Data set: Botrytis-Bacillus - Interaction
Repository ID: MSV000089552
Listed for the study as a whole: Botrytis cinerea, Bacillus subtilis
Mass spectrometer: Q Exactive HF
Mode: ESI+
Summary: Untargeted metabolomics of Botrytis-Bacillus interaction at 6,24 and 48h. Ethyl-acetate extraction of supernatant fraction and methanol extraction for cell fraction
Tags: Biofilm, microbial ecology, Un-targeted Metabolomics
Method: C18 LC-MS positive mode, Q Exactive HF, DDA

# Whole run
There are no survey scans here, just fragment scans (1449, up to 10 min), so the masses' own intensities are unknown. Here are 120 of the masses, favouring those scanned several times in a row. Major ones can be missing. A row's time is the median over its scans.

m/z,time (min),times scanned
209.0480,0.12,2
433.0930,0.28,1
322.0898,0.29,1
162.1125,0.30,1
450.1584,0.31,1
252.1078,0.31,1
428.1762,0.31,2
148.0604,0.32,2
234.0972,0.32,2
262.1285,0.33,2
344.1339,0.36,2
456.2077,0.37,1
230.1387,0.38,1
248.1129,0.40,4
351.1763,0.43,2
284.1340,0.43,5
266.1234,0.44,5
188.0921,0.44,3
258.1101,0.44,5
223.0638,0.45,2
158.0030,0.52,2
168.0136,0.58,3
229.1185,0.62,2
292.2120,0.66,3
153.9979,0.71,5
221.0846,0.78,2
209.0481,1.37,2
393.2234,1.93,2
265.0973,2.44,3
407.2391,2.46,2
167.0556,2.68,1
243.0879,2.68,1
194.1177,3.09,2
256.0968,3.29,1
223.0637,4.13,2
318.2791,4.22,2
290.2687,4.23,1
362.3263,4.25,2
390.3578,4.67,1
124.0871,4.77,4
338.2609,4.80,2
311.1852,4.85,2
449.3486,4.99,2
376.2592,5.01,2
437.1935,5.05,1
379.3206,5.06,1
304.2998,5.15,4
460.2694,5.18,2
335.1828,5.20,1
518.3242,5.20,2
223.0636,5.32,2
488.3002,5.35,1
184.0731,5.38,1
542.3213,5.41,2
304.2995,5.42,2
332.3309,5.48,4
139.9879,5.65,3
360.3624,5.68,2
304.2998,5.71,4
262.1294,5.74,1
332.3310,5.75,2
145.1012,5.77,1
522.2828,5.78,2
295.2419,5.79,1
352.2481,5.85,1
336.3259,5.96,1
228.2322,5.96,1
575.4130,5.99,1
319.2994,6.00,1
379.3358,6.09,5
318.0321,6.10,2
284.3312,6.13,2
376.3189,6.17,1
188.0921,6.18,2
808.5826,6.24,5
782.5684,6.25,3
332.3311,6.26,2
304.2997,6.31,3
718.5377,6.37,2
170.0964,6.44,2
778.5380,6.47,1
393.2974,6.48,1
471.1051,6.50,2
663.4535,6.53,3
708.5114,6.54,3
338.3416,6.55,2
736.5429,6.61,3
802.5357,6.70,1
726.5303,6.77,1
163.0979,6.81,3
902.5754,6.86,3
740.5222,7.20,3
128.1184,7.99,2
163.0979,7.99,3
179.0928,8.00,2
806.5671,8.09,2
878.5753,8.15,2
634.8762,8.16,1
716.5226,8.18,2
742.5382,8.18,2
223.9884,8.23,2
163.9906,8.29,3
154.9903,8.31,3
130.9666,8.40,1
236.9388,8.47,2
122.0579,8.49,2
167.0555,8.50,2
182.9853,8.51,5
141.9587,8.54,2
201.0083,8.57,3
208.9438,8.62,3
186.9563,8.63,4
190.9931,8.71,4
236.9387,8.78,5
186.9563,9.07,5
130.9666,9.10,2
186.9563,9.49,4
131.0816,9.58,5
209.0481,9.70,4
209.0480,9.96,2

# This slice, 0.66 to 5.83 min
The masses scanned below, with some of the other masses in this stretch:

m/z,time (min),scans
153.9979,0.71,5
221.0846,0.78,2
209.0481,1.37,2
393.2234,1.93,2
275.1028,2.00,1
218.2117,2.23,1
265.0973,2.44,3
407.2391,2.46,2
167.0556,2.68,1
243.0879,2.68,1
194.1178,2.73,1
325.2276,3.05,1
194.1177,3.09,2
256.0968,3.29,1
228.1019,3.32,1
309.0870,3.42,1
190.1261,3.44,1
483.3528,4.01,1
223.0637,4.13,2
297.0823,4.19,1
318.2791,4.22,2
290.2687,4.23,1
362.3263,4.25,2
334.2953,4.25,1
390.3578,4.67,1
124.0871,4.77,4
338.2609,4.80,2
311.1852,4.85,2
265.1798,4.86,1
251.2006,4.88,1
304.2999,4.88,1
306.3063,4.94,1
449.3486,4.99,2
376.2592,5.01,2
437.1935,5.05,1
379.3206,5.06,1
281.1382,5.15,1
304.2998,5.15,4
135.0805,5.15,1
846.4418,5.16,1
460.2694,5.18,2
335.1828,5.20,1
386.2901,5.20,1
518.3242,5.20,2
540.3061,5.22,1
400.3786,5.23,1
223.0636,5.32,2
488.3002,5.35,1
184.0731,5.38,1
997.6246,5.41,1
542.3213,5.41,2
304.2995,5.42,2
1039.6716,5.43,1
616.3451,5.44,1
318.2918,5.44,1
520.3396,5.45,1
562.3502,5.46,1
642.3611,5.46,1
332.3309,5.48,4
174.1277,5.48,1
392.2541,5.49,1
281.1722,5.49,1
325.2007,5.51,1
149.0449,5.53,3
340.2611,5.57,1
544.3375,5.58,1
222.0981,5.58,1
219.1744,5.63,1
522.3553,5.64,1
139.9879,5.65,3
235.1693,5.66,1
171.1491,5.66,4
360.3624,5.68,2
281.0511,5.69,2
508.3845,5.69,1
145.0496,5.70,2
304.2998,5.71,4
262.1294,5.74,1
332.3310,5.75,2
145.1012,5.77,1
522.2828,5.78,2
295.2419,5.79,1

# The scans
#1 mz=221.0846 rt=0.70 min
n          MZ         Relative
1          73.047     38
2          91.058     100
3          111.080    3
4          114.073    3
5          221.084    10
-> Likely metal adduct ion. This scan alone may not settle the call.

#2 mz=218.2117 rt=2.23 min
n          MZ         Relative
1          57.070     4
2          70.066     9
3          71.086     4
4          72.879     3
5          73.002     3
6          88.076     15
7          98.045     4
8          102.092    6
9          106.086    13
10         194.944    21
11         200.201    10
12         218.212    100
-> The ion is C12H28NO2+. Class: Organonitrogen compounds.
Peak formulas, by exact mass: m/z 57.070 C4H9+; m/z 70.066 C4H8N+; m/z 71.086 C5H11+; m/z 88.076 C4H10NO+; m/z 102.092 C5H12NO+; m/z 106.086 C4H12NO2+; m/z 200.201 C12H26NO+; m/z 218.212 C12H28NO2+ precursor

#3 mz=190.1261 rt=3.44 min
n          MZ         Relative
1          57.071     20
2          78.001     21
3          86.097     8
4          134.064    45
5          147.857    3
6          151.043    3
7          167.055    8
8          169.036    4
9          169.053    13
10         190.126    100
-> Ion C9H20NOS+, likely [M+H]+ of C9H19NOS; structure open.
Peak formulas, by exact mass: m/z 57.071 C4H9+; m/z 78.001 CH4NOS+; m/z 86.097 C5H12N+; m/z 134.064 C5H12NOS+; m/z 190.126 C9H20NOS+ precursor

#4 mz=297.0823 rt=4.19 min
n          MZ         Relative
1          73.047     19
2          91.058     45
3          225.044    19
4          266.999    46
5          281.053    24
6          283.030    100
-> Probably not a sample metabolite as such: iron adduct ion, FeC10H25O4S+.

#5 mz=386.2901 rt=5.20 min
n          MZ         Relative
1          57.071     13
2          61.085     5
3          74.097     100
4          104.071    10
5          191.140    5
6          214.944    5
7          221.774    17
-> Tentative composition C21H40NO5+.
Peak formulas, by exact mass: m/z 57.071 C4H9+; m/z 74.097 C4H12N+; m/z 104.071 C4H10NO2+

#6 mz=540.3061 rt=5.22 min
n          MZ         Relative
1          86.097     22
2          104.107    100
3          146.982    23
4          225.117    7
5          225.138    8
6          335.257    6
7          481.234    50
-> Ion C26H48NNaO7P+, likely [M+Na]+ of C26H48NO7P; structure open. Class: Glycerophospholipids.
Peak formulas, by exact mass: m/z 86.097 C5H12N+; m/z 104.107 C5H14NO+; m/z 146.982 C2H5NaO4P+; m/z 335.257 C19H36NaO3+; m/z 481.234 C23H39NaO7P+

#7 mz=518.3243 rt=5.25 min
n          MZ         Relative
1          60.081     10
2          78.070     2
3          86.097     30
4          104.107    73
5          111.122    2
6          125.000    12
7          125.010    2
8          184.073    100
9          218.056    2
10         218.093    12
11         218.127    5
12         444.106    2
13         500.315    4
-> Elutes with scan 6, and the two masses fit one molecule, C26H48NO7P, as [M+Na]+ there and [M+H]+ here. Fragments are those of a lysophosphatidylcholine. Mass fits LPC 18:3, C26H48NO7P, as [M+H]+.
Peak formulas, by exact mass: m/z 60.081 C3H10N+; m/z 86.097 C5H12N+; m/z 104.107 C5H14NO+; m/z 125.000 C2H6O4P+; m/z 184.073 C5H15NO4P+; m/z 500.315 C26H47NO6P+

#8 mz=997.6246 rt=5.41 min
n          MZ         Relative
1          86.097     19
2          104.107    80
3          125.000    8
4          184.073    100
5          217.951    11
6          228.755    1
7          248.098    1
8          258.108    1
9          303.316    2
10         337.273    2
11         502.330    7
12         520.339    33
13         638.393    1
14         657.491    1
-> Low-mass fragments fit 104.107 C5H14NO+, 86.097 C5H12N+.

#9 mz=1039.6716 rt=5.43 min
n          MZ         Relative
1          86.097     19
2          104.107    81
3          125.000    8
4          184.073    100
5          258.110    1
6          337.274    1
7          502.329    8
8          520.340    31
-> Tentative composition C52H101N2O14P2+. Class: Glycerophospholipids.
Peak formulas, by exact mass: m/z 86.097 C5H12N+; m/z 104.107 C5H14NO+; m/z 125.000 C2H6O4P+; m/z 184.073 C5H15NO4P+; m/z 502.329 C26H49NO6P+

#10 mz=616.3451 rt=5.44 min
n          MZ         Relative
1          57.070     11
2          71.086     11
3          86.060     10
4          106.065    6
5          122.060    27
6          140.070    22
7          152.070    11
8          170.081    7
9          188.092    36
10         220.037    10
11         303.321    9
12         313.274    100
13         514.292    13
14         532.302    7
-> Ion C27H55NO12P+, likely [M+H]+ of C27H54NO12P; structure open. Class: Glycerophospholipids.
Possible structures for C27H54NO12P [M+H]+ (probability): 24% CCCCCCCCCCCCCCCC(=O)OCC(O)COP(=O)(O)OCCNCC1(O)OCC(O)C(O)C1O; 9% CCCCCCCCCCCCCCCC(=O)OC(CO)COP(=O)(O)OCCNCC1(O)OCC(O)C(O)C1O; 67% none of these
Peak formulas, by exact mass: m/z 57.070 C4H9+; m/z 71.086 C5H11+; m/z 86.060 C4H8NO+; m/z 106.065 C7H8N+; m/z 122.060 C7H8NO+; m/z 140.070 C7H10NO2+; m/z 152.070 C8H10NO2+; m/z 170.081 C8H12NO3+; m/z 188.092 C8H14NO4+; m/z 220.037 C7H11NO5P+

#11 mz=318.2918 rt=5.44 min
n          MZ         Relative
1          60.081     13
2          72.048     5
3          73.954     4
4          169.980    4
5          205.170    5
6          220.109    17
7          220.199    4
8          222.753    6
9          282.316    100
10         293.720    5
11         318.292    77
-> Tentative composition C19H41ClN+. This scan alone may not settle the call.
Peak formulas, by exact mass: m/z 60.081 C3H10N+; m/z 282.316 C19H40N+; m/z 318.292 C19H41ClN+ precursor

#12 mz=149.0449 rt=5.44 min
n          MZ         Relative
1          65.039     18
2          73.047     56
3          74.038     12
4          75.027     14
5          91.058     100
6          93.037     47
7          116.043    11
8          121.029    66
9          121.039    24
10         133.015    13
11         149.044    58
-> No annotation.

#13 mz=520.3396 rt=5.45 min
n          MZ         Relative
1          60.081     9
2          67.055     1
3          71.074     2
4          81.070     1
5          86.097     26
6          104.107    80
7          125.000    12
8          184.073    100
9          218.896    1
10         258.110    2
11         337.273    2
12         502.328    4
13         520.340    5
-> lysophosphatidylcholine; LPC 18:2; C26H50NO7P; [M+H]+.
Peak formulas, by exact mass: m/z 60.081 C3H10N+; m/z 86.097 C5H12N+; m/z 104.107 C5H14NO+; m/z 125.000 C2H6O4P+; m/z 184.073 C5H15NO4P+; m/z 520.340 C26H51NO7P+ precursor

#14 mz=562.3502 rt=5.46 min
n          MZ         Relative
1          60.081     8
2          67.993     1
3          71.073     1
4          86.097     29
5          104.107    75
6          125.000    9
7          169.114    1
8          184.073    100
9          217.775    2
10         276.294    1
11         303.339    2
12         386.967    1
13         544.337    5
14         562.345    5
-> Probably PC 20:2, C28H52NO8P, as [M+H]+.
Peak formulas, by exact mass: m/z 60.081 C3H10N+; m/z 86.097 C5H12N+; m/z 104.107 C5H14NO+; m/z 125.000 C2H6O4P+; m/z 184.073 C5H15NO4P+

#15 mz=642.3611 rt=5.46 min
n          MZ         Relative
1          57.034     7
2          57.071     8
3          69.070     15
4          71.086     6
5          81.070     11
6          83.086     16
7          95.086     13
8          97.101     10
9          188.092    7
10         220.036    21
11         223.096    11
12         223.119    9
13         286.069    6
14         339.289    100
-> Low-mass fragments fit 97.101 C7H13+, 95.086 C7H11+, 83.086 C6H11+, 81.070 C6H9+, 71.086 C5H11+, 69.070 C5H9+.

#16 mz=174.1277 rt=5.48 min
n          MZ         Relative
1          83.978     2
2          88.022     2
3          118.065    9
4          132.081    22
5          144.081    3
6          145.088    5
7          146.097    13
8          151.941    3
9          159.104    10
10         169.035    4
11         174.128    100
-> [M+H]+ of C12H15N, probably 2,2,4-Trimethyl-1,2-dihydroquinoline, CC1=CC(C)(C)Nc2ccccc21. Class: Quinolines and derivatives.
Possible structures for C12H15N [M+H]+ (probability): 83% 2,2,4-Trimethyl-1,2-dihydroquinoline, CC1=CC(C)(C)Nc2ccccc21; 17% none of these
Peak formulas, by exact mass: m/z 118.065 C8H8N+; m/z 132.081 C9H10N+; m/z 144.081 C10H10N+; m/z 145.088 C10H11N+•; m/z 146.097 C10H12N+; m/z 159.104 C11H13N+•; m/z 174.128 C12H16N+ precursor

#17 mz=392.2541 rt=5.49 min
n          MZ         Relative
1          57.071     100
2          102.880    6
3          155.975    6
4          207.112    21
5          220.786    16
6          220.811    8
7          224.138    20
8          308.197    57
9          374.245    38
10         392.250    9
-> Ion C21H34N3O4+, likely [M+H]+ of C21H33N3O4; structure open.
Possible structures for C21H33N3O4 [M+H]+ (probability): 19% CC(C)(C)C(=O)Nc1cc(NC(=O)C(C)(C)C)c(O)c(NC(=O)C(C)(C)C)c1 (in silico); 81% none of these
Peak formulas, by exact mass: m/z 57.071 C4H9+; m/z 308.197 C16H26N3O3+; m/z 374.245 C21H32N3O3+

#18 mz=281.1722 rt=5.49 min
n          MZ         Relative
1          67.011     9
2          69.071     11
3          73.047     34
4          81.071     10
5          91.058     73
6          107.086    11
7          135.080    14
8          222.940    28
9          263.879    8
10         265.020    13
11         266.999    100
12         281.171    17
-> Likely siloxane background ion.

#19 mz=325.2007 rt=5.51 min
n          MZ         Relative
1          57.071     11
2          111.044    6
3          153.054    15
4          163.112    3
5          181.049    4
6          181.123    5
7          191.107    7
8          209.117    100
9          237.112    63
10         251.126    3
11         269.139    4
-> Ion C18H29O5+, likely [M+H]+ of C18H28O5; structure open.
Peak formulas, by exact mass: m/z 57.071 C4H9+; m/z 111.044 C6H7O2+; m/z 153.054 C8H9O3+; m/z 181.049 C9H9O4+; m/z 181.123 C11H17O2+; m/z 191.107 C12H15O2+; m/z 209.117 C12H17O3+; m/z 237.112 C13H17O4+

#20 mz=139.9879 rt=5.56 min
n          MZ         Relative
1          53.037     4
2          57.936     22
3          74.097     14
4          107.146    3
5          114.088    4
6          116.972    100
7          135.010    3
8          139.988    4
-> Likely inorganic or metal-containing ion. This scan alone may not settle the call.

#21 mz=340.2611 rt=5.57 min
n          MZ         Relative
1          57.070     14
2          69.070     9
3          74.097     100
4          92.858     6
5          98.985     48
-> Low-mass fragments fit 74.097 C4H12N+, 69.070 C5H9+, 57.070 C4H9+. Tentative formulas, best first: C21H35NNaO+ 0.09.

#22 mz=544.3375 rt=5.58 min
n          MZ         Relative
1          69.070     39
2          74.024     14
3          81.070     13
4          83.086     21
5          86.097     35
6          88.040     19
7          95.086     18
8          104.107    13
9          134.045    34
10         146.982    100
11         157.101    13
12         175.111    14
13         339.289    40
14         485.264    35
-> Probably LPC 18:1, C26H52NO7P, as [M+Na]+.
Peak formulas, by exact mass: m/z 69.070 C5H9+; m/z 74.024 C2H4NO2+; m/z 81.070 C6H9+; m/z 83.086 C6H11+; m/z 86.097 C5H12N+; m/z 88.040 C3H6NO2+; m/z 95.086 C7H11+; m/z 104.107 C5H14NO+; m/z 134.045 C4H8NO4+; m/z 146.982 C2H5NaO4P+; m/z 157.101 C12H13+; m/z 339.289 C21H39O3+; m/z 485.264 C23H43NaO7P+

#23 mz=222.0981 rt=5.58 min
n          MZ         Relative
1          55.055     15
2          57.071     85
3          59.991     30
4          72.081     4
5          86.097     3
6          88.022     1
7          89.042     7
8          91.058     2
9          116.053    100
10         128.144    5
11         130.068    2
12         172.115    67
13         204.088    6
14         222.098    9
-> [M+H]+ of C9H19NOS2; best candidate, uncertain: hydroxy N,N-dibutylcarbamodithioate, CCCCN(CCCC)C(=S)SO. Class: Organonitrogen compounds.
Possible structures for C9H19NOS2 [M+H]+ (probability): 60% hydroxy N,N-dibutylcarbamodithioate, CCCCN(CCCC)C(=S)SO; 40% none of these
Peak formulas, by exact mass: m/z 55.055 C4H7+; m/z 57.071 C4H9+; m/z 59.991 CH2NS+; m/z 89.042 C4H9S+; m/z 116.053 C5H10NS+; m/z 128.144 C8H18N+; m/z 172.115 C9H18NS+; m/z 204.088 C9H18NS2+; m/z 222.098 C9H20NOS2+ precursor

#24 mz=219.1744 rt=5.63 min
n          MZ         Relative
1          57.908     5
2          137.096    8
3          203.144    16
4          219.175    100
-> Ion C15H23O+, likely [M+H]+ of C15H22O; structure open.
Peak formulas, by exact mass: m/z 137.096 C9H13O+; m/z 203.144 C14H19O+; m/z 219.175 C15H23O+ precursor

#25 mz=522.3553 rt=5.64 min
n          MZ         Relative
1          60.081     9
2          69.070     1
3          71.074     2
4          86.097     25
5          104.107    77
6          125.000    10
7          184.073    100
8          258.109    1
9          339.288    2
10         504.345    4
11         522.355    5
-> Elutes with scan 22, and the two masses fit one molecule, C26H52NO7P, as [M+Na]+ there and [M+H]+ here. Lipid: LPC 18:1 (C26H52NO7P, [M+H]+).
Peak formulas, by exact mass: m/z 60.081 C3H10N+; m/z 86.097 C5H12N+; m/z 104.107 C5H14NO+; m/z 125.000 C2H6O4P+; m/z 184.073 C5H15NO4P+; m/z 504.345 C26H51NO6P+; m/z 522.355 C26H53NO7P+ precursor

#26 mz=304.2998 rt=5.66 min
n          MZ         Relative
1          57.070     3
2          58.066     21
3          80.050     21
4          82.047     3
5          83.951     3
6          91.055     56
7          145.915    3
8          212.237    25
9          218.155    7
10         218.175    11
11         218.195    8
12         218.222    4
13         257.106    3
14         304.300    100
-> [M]+ of C21H38N; a weak lead is Benzododecinium, CCCCCCCCCCCC[N+](C)(C)Cc1ccccc1 or something close to it.
Peak formulas, by exact mass: m/z 57.070 C4H9+; m/z 58.066 C3H8N+; m/z 80.050 C5H6N+; m/z 91.055 C7H7+; m/z 212.237 C14H30N+; m/z 304.300 C21H38N+ precursor

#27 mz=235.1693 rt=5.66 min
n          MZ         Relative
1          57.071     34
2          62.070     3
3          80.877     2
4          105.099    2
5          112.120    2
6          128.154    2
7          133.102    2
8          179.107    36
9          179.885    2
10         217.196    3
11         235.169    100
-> [M+H]+ of C15H22O2, probably 3,5-Ditert-butyl-4-hydroxybenzaldehyde, CC(C)(C)c1cc(C=O)cc(C(C)(C)C)c1O.
Possible structures for C15H22O2 [M+H]+ (probability): 87% 3,5-Ditert-butyl-4-hydroxybenzaldehyde, CC(C)(C)c1cc(C=O)cc(C(C)(C)C)c1O; 6% 3,5-Di-tert-butylsalicylaldehyde, CC(C)(C)c1cc(C=O)c(O)c(C(C)(C)C)c1; 7% none of these
Peak formulas, by exact mass: m/z 57.071 C4H9+; m/z 133.102 C10H13+; m/z 179.107 C11H15O2+; m/z 235.169 C15H23O2+ precursor

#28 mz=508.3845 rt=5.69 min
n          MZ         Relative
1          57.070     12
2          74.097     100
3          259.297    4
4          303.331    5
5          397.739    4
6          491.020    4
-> Low-mass fragments fit 74.097 C4H12N+, 57.070 C4H9+. Tentative formulas, best first: C26H54NO8+ 0.62.

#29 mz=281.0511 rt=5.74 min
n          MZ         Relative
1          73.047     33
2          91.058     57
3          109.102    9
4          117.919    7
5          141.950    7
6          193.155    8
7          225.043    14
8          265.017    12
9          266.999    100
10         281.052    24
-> Likely siloxane background ion.

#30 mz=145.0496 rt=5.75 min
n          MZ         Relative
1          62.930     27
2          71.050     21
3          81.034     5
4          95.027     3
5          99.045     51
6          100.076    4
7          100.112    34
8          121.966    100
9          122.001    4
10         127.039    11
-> The ion is C6H9O4+. May be an in-source fragment. Much of the strong signal is not assigned to this ion.

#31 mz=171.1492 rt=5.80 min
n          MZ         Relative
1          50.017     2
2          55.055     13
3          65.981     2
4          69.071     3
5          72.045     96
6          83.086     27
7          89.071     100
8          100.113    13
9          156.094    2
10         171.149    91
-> Ion C9H19N2O+, likely [M+H]+ of C9H18N2O; structure open.
Possible structures for C9H18N2O [M+H]+ (probability): 28% 3-Cyclohexyl-1,1-dimethylurea, CN(C)C(=O)NC1CCCCC1; 72% none of these
Peak formulas, by exact mass: m/z 55.055 C4H7+; m/z 72.045 C3H6NO+; m/z 83.086 C6H11+; m/z 89.071 C3H9N2O+; m/z 100.113 C6H14N+; m/z 171.149 C9H19N2O+ precursor

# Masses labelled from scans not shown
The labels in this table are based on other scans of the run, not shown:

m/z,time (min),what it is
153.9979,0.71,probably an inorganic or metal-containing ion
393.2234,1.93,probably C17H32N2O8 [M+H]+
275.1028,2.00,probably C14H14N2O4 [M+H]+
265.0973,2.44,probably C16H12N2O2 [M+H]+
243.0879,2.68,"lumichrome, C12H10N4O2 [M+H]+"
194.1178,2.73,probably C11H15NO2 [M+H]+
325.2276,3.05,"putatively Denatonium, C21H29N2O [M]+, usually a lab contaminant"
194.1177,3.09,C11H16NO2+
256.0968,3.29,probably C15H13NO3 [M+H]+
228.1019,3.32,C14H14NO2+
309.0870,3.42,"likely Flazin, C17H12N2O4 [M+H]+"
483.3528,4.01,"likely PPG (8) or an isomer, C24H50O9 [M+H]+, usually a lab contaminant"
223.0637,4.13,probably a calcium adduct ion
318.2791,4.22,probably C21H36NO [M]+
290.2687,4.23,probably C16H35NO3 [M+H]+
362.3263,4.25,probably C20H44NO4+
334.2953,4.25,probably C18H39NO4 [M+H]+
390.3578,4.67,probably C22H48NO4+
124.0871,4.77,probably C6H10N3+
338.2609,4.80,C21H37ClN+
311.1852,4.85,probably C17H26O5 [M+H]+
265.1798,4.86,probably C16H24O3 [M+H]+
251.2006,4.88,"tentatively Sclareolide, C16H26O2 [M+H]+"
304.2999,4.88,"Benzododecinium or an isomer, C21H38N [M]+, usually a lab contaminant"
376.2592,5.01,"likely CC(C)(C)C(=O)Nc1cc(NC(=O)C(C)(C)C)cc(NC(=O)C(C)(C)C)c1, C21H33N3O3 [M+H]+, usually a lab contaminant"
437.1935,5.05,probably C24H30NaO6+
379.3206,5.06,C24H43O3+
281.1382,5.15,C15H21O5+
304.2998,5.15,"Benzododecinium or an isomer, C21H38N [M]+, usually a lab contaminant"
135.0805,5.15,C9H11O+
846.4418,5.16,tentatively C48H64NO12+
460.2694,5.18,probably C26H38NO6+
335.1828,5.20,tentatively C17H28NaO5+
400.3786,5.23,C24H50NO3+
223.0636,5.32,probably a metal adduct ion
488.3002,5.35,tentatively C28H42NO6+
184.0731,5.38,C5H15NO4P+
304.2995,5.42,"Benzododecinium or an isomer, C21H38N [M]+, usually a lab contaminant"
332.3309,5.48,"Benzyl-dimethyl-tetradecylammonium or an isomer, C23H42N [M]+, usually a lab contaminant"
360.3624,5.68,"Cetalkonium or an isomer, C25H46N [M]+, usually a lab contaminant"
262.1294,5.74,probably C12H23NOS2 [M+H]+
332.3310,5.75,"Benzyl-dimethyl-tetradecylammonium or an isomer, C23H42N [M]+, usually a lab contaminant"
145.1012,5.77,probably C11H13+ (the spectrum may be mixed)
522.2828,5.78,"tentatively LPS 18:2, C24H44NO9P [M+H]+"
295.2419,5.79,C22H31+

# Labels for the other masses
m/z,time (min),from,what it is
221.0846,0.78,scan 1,probably a metal adduct ion
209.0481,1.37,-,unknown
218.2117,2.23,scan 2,C12H28NO2+
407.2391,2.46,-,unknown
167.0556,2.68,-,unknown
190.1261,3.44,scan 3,probably C9H19NOS [M+H]+
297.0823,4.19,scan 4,probably an iron adduct ion
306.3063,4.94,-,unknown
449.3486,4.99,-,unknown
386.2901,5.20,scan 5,tentatively C21H40NO5+
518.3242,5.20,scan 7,"LPC 18:3, C26H48NO7P [M+H]+"
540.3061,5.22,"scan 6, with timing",probably [M+Na]+ of the molecule that gives 518.3242 (LPC 18:3)
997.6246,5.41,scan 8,unknown
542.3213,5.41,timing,probably [M+Na]+ of the molecule that gives 520.3396 (LPC 18:2)
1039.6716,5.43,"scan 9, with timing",probably [2M+H]+ of the molecule that gives 520.3396 (LPC 18:2)
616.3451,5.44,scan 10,probably C27H54NO12P [M+H]+
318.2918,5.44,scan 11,tentatively C19H41ClN+
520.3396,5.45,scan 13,"LPC 18:2, C26H50NO7P [M+H]+"
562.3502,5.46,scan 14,"likely PC 20:2, C28H52NO8P [M+H]+"
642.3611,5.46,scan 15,unknown
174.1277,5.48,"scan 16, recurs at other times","likely 2,2,4-Trimethyl-1,2-dihydroquinoline, C12H15N [M+H]+, usually a lab contaminant (perhaps background, or a peak's tail)"
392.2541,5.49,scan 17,probably C21H33N3O4 [M+H]+
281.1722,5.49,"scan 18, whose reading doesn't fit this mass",unknown
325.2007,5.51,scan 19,probably C18H28O5 [M+H]+
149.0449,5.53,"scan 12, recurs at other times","unknown (perhaps background, or a peak's tail)"
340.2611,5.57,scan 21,unknown
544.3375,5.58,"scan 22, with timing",probably [M+Na]+ of the molecule that gives 522.3553 (LPC 18:1)
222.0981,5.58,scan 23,"tentatively hydroxy N,N-dibutylcarbamodithioate, C9H19NOS2 [M+H]+, usually a lab contaminant"
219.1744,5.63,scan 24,probably C15H22O [M+H]+
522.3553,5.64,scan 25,"LPC 18:1, C26H52NO7P [M+H]+"
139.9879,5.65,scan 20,probably an inorganic or metal-containing ion
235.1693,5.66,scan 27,"likely 3,5-Ditert-butyl-4-hydroxybenzaldehyde, C15H22O2 [M+H]+, usually a lab contaminant"
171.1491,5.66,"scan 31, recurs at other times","probably C9H18N2O [M+H]+ (perhaps background, or a peak's tail)"
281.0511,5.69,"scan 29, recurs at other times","probably a siloxane background ion (perhaps background, or a peak's tail)"
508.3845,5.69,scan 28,unknown
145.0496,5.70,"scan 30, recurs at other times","probably C6H9O4+ (the spectrum may be mixed) (perhaps background, or a peak's tail)"
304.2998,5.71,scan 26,"tentatively Benzododecinium or an isomer, C21H38N [M]+, usually a lab contaminant"

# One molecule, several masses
- At 5.20 min, 2 masses probably come from one molecule, LPC 18:3 (C26H48NO7P): 518.3242 [M+H]+ and 540.3061 [M+Na]+.
- At 5.45 min, 3 masses probably come from one molecule, LPC 18:2 (C26H50NO7P): 520.3396 [M+H]+, 542.3213 [M+Na]+ and 1039.6716 [2M+H]+.
- At 5.64 min, 2 masses probably come from one molecule, LPC 18:1 (C26H52NO7P): 522.3553 [M+H]+ and 544.3375 [M+Na]+.